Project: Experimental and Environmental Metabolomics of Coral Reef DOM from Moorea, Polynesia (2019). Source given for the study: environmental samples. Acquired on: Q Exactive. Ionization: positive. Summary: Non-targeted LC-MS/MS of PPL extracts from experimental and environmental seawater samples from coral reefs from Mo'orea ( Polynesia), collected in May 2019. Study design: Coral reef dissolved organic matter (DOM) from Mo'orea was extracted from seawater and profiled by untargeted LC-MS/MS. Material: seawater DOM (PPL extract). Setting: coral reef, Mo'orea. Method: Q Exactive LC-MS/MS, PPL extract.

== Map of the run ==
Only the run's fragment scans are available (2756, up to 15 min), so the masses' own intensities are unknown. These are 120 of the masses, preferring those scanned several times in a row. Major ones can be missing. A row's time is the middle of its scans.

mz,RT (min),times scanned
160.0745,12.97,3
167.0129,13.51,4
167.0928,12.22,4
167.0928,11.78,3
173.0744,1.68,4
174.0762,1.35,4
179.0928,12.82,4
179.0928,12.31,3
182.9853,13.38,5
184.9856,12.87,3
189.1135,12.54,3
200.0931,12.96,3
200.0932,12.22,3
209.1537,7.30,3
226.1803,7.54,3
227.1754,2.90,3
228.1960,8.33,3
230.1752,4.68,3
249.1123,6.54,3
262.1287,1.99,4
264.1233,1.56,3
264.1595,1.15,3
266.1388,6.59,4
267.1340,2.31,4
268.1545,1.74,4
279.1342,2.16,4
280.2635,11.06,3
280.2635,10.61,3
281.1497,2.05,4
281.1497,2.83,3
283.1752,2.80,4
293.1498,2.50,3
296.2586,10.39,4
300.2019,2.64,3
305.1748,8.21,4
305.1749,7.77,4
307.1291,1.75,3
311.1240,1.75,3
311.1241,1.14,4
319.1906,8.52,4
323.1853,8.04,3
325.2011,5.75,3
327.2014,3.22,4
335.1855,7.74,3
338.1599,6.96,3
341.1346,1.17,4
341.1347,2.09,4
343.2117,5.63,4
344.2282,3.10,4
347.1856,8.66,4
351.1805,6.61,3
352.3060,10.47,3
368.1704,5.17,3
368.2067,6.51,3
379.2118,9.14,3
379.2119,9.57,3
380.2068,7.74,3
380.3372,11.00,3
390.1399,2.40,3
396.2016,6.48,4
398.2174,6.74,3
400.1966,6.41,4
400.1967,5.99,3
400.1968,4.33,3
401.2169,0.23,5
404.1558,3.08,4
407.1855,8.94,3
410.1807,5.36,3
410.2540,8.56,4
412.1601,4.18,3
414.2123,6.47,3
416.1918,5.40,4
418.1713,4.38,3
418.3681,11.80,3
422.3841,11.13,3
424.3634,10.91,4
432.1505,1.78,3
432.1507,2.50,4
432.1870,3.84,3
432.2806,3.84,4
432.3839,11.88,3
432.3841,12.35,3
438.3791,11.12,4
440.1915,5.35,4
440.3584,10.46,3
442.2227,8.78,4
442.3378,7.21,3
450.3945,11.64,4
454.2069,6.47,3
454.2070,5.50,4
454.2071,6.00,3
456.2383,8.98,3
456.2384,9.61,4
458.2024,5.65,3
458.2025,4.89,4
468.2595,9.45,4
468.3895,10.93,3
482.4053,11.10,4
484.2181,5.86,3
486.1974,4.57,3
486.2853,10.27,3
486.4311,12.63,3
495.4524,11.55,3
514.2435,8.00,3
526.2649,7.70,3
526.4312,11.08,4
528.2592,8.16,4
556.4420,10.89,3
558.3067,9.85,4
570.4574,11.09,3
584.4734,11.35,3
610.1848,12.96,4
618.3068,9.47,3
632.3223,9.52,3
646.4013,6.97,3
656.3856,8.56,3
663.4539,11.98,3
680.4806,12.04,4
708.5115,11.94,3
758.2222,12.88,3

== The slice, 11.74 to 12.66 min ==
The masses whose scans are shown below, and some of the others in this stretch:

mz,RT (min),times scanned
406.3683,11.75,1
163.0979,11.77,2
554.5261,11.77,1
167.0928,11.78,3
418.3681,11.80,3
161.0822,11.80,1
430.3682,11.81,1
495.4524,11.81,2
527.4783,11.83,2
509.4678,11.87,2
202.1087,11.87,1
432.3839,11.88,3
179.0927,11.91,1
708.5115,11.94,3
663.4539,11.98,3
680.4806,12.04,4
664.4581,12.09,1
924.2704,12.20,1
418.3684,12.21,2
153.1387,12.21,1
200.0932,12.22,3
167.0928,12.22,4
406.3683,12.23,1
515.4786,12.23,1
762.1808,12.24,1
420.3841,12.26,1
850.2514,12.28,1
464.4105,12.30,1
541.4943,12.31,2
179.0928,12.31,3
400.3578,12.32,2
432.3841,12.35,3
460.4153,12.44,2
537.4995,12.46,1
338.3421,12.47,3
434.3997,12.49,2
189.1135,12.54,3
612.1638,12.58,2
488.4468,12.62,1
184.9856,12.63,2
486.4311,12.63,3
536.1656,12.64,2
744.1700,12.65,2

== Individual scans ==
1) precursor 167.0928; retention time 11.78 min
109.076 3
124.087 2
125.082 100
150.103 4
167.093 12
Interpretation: C7H11N4O+; most likely C7H10N4O as [M+H]+. No structure assigned. Confidence 0.95. Class: Organonitrogen compounds.
Chance of each structure for C7H10N4O [M+H]+:
- CC(=O)Nc1nc(C)nc(C)n1 (in silico) 0.06
- CC(=O)Nc1nnc(C)c(C)n1 (in silico) 0.05
- N-[6-(methylamino)pyrimidin-4-yl]acetamide, CNc1cc(NC(C)=O)ncn1 0.04
- other 0.85
Peak assignments:
- 125.082 = C5H9N4+
- 167.093 = C7H11N4O+ (precursor)

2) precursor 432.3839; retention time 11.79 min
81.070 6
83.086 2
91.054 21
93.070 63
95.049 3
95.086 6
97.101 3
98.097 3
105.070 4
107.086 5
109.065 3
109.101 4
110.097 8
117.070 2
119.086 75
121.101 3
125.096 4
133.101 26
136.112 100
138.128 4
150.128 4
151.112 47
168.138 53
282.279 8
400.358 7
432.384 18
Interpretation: The ion is C28H50NO2+. Confidence 1.00.
Peak assignments:
- 81.070 = C6H9+
- 91.054 = C7H7+
- 93.070 = C7H9+
- 95.086 = C7H11+
- 107.086 = C8H11+
- 109.101 = C8H13+
- 110.097 = C7H12N+
- 119.086 = C9H11+
- 125.096 = C8H13O+
- 133.101 = C10H13+
- 136.112 = C9H14N+
- 150.128 = C10H16N+
- 151.112 = C10H15O+
- 168.138 = C10H18NO+
- 282.279 = C18H36NO+
- 400.358 = C27H46NO+
- 432.384 = C28H50NO2+ (precursor)

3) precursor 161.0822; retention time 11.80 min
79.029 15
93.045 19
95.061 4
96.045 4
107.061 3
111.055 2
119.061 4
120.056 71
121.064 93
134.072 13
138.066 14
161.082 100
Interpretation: The ion is C8H9N4+. Confidence 1.00.
Peak assignments:
- 79.029 = C4H3N2+
- 93.045 = C5H5N2+
- 120.056 = C6H6N3+
- 121.064 = C6H7N3+•
- 134.072 = C7H8N3+
- 161.082 = C8H9N4+ (precursor)

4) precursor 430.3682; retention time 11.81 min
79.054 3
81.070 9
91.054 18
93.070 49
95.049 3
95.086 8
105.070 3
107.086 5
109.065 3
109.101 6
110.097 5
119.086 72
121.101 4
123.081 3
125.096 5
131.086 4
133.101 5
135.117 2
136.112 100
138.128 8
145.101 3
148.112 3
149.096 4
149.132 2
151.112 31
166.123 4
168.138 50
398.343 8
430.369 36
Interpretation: The ion is C28H48NO2+. Confidence 1.00.
Peak assignments:
- 81.070 = C6H9+
- 91.054 = C7H7+
- 93.070 = C7H9+
- 95.086 = C7H11+
- 107.086 = C8H11+
- 109.101 = C8H13+
- 110.097 = C7H12N+
- 119.086 = C9H11+
- 121.101 = C9H13+
- 125.096 = C8H13O+
- 133.101 = C10H13+
- 136.112 = C9H14N+
- 138.128 = C9H16N+
- 151.112 = C10H15O+
- 166.123 = C10H16NO+
- 168.138 = C10H18NO+
- 398.343 = C27H44NO+
- 430.369 = C28H48NO2+ (precursor)

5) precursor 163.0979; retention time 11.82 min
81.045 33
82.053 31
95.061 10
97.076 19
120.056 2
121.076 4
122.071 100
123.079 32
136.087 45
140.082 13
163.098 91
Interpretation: The ion is C8H11N4+. Confidence 1.00.
Peak assignments:
- 81.045 = C4H5N2+
- 95.061 = C5H7N2+
- 97.076 = C5H9N2+
- 122.071 = C6H8N3+
- 123.079 = C6H9N3+•
- 136.087 = C7H10N3+
- 163.098 = C8H11N4+ (precursor)

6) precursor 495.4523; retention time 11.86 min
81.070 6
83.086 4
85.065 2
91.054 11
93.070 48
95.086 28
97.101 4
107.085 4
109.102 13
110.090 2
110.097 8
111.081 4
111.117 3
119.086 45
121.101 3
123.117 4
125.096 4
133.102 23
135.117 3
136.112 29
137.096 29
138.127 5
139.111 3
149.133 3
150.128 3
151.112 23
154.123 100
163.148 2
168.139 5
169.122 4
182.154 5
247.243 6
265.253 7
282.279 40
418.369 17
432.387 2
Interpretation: The ion is C30H59N2O3+. Another ion of the same compound would help confirm this. Confidence 0.92.
Peak assignments:
- 81.070 = C6H9+
- 91.054 = C7H7+
- 93.070 = C7H9+
- 95.086 = C7H11+
- 109.102 = C8H13+
- 110.097 = C7H12N+
- 119.086 = C9H11+
- 133.102 = C10H13+
- 136.112 = C9H14N+
- 137.096 = C9H13O+
- 138.127 = C9H16N+
- 151.112 = C10H15O+
- 154.123 = C9H16NO+
- 168.139 = C10H18NO+
- 182.154 = C11H20NO+
- 247.243 = C18H31+
- 265.253 = C18H33O+
- 282.279 = C18H36NO+
- 418.369 = C27H48NO2+

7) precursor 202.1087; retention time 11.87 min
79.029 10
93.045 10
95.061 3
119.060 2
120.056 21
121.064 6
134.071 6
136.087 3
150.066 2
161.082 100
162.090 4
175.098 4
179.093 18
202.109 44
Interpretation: The ion is C10H12N5+. Confidence 0.99.
Peak assignments:
- 79.029 = C4H3N2+
- 93.045 = C5H5N2+
- 120.056 = C6H6N3+
- 134.071 = C7H8N3+
- 161.082 = C8H9N4+
- 175.098 = C9H11N4+
- 202.109 = C10H12N5+ (precursor)

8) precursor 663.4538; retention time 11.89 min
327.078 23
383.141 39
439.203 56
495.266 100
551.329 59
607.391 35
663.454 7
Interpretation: [M+H]+ of Tris(2,4-di-tert-butylphenyl)phosphate (C42H63O4P); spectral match. CC(C)(C)c1ccc(OP(=O)(Oc2ccc(C(C)(C)C)cc2C(C)(C)C)Oc2ccc(C(C)(C)C)cc2C(C)(C)C)c(C(C)(C)C)c1. Compound class: Organic acids and derivatives / Organic phosphoric acids and derivatives.
Peak assignments:
- 383.141 = C22H24O4P+
- 439.203 = C26H32O4P+
- 495.266 = C30H40O4P+
- 551.329 = C34H48O4P+
- 607.391 = C38H56O4P+
- 663.454 = C42H64O4P+ (precursor)

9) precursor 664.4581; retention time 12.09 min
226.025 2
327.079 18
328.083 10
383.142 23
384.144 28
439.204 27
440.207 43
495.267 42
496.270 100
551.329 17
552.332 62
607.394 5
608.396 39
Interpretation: Best ion formula, uncertain: C42H64O4P+. The selected precursor is its M+1 isotope peak.

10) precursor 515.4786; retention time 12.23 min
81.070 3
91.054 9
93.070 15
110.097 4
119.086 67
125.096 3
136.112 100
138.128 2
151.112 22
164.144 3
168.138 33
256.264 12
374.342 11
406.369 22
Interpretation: By mass alone: 168.138 C10H18NO+, 151.112 C10H15O+, 136.112 C9H14N+, 119.086 C9H11+, 93.070 C7H9+, 91.054 C7H7+. Candidate ion formulas, none certain: C30H63N2O4+ 0.26. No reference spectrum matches.

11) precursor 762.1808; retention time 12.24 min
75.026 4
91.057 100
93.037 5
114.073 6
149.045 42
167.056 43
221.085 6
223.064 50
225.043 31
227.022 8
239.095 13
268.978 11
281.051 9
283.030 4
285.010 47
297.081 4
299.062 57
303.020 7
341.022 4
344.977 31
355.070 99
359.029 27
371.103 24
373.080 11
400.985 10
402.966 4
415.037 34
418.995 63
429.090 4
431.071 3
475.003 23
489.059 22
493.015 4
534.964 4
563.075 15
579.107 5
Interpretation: Reads as siloxane background ion. Confidence 0.95.

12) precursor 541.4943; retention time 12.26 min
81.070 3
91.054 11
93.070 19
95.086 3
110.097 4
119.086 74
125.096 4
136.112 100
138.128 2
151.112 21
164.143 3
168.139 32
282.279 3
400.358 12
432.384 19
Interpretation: Candidate ion formulas, none certain: C32H65N2O4+ 0.69. If C32H65N2O4+: assigned product ions: 168.139 C10H18NO+, 151.112 C10H15O+, 136.112 C9H14N+, 125.096 C8H13O+, 119.086 C9H11+, 110.097 C7H12N+, 93.070 C7H9+, 91.054 C7H7+. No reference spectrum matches.

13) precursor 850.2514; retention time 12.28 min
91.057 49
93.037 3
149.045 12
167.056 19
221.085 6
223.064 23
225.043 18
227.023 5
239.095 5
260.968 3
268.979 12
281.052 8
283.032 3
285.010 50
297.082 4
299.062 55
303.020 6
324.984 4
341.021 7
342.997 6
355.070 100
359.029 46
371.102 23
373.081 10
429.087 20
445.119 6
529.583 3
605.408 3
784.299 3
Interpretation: Reads as siloxane background ion. Confidence 0.95.

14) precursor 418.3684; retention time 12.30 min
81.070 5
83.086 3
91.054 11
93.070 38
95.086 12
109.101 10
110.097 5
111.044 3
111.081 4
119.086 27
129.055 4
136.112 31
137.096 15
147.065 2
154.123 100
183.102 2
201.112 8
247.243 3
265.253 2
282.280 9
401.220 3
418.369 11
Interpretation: Best ion formula, uncertain: C27H48NO2+. Confidence 0.60.
Peak assignments:
- 81.070 = C6H9+
- 91.054 = C7H7+
- 93.070 = C7H9+
- 95.086 = C7H11+
- 109.101 = C8H13+
- 110.097 = C7H12N+
- 119.086 = C9H11+
- 136.112 = C9H14N+
- 137.096 = C9H13O+
- 154.123 = C9H16NO+
- 282.280 = C18H36NO+
- 418.369 = C27H48NO2+ (precursor)

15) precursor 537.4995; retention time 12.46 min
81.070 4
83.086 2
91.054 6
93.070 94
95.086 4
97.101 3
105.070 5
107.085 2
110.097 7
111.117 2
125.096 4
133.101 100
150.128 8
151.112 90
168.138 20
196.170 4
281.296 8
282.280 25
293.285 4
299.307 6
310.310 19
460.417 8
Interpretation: Best ion formula, uncertain: C33H65N2O3+. Another ion of the same compound would help confirm this. Confidence 0.66.
Peak assignments:
- 81.070 = C6H9+
- 91.054 = C7H7+
- 93.070 = C7H9+
- 105.070 = C8H9+
- 110.097 = C7H12N+
- 133.101 = C10H13+
- 150.128 = C10H16N+
- 151.112 = C10H15O+
- 168.138 = C10H18NO+
- 281.296 = C18H37N2+
- 282.280 = C18H36NO+
- 293.285 = C20H37O+
- 299.307 = C18H39N2O+
- 310.310 = C20H40NO+
- 460.417 = C30H54NO2+

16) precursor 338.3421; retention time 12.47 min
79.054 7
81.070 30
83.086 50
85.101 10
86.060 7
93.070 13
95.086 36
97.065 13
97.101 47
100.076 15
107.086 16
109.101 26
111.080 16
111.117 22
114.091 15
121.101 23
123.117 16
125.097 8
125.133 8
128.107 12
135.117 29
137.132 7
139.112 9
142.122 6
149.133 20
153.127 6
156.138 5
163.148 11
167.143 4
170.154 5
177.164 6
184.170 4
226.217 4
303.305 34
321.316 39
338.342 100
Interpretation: C22H44NO+; most likely C22H43NO as [M+H]+. No structure assigned. Confidence 0.98. Class: Fatty Acyls.
Peak assignments:
- 79.054 = C6H7+
- 81.070 = C6H9+
- 83.086 = C6H11+
- 85.101 = C6H13+
- 86.060 = C4H8NO+
- 93.070 = C7H9+
- 95.086 = C7H11+
- 97.065 = C6H9O+
- 97.101 = C7H13+
- 100.076 = C5H10NO+
- 107.086 = C8H11+
- 109.101 = C8H13+
- 111.080 = C7H11O+
- 111.117 = C8H15+
- 114.091 = C6H12NO+
- 121.101 = C9H13+
- 123.117 = C9H15+
- 125.097 = C8H13O+
- 125.133 = C9H17+
- 128.107 = C7H14NO+
- 135.117 = C10H15+
- 137.132 = C10H17+
- 139.112 = C9H15O+
- 142.122 = C8H16NO+
- 149.133 = C11H17+
- 153.127 = C10H17O+
- 156.138 = C9H18NO+
- 163.148 = C12H19+
- 167.143 = C11H19O+
- 170.154 = C10H20NO+
- 177.164 = C13H21+
- 184.170 = C11H22NO+
- 226.217 = C14H28NO+
- 303.305 = C22H39+
- 321.316 = C22H41O+
- 338.342 = C22H44NO+ (precursor)

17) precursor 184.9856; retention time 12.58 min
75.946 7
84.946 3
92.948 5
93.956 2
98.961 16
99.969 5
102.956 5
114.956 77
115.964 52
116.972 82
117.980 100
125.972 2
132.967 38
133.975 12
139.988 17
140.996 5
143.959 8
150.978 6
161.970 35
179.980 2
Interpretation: Reads as inorganic or metal-containing ion. Confidence 0.80.

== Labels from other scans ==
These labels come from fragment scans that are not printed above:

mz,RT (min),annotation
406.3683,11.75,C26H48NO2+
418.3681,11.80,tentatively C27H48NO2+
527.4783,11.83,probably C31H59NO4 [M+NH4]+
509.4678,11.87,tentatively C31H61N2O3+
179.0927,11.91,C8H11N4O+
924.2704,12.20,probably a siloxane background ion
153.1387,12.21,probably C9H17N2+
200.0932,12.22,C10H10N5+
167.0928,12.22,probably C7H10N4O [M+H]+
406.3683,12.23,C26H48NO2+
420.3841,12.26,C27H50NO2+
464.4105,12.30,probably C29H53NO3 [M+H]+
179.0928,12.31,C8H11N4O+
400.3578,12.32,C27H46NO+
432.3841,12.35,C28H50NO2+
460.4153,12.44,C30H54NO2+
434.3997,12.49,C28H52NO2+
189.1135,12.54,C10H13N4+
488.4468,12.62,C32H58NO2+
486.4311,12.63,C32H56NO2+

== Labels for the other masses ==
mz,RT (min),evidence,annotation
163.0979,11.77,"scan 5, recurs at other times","C8H11N4+ (perhaps background, or a peak's tail)"
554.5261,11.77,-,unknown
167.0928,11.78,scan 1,probably C7H10N4O [M+H]+
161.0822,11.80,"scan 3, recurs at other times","C8H9N4+ (perhaps background, or a peak's tail)"
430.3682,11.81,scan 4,C28H48NO2+
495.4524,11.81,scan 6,probably C30H59N2O3+
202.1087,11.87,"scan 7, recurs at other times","C10H12N5+ (perhaps background, or a peak's tail)"
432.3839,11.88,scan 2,C28H50NO2+
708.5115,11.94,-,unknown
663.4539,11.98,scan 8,"putatively Tris(2,4-di-tert-butylphenyl)phosphate, C42H63O4P [M+H]+, usually a lab contaminant"
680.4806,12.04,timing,"probably [M+NH4]+ of the molecule that gives 663.4539 (putatively Tris(2,4-di-tert-butylphenyl)phosphate), usually a lab contaminant"
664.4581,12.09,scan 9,perhaps an isotope peak of C42H64O4P+
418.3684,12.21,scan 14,tentatively C27H48NO2+
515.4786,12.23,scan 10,unknown
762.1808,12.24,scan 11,probably a siloxane background ion
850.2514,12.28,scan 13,probably a siloxane background ion
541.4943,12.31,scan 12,unknown
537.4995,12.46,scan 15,tentatively C33H65N2O3+
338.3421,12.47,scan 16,probably C22H43NO [M+H]+
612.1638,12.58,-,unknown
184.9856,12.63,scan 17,probably an inorganic or metal-containing ion
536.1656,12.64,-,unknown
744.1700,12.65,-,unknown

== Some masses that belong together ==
- At 11.98 min, 2 masses probably come from one molecule, putatively Tris(2,4-di-tert-butylphenyl)phosphate (C42H63O4P), usually a lab contaminant: 663.4539 [M+H]+ and 680.4806 [M+NH4]+.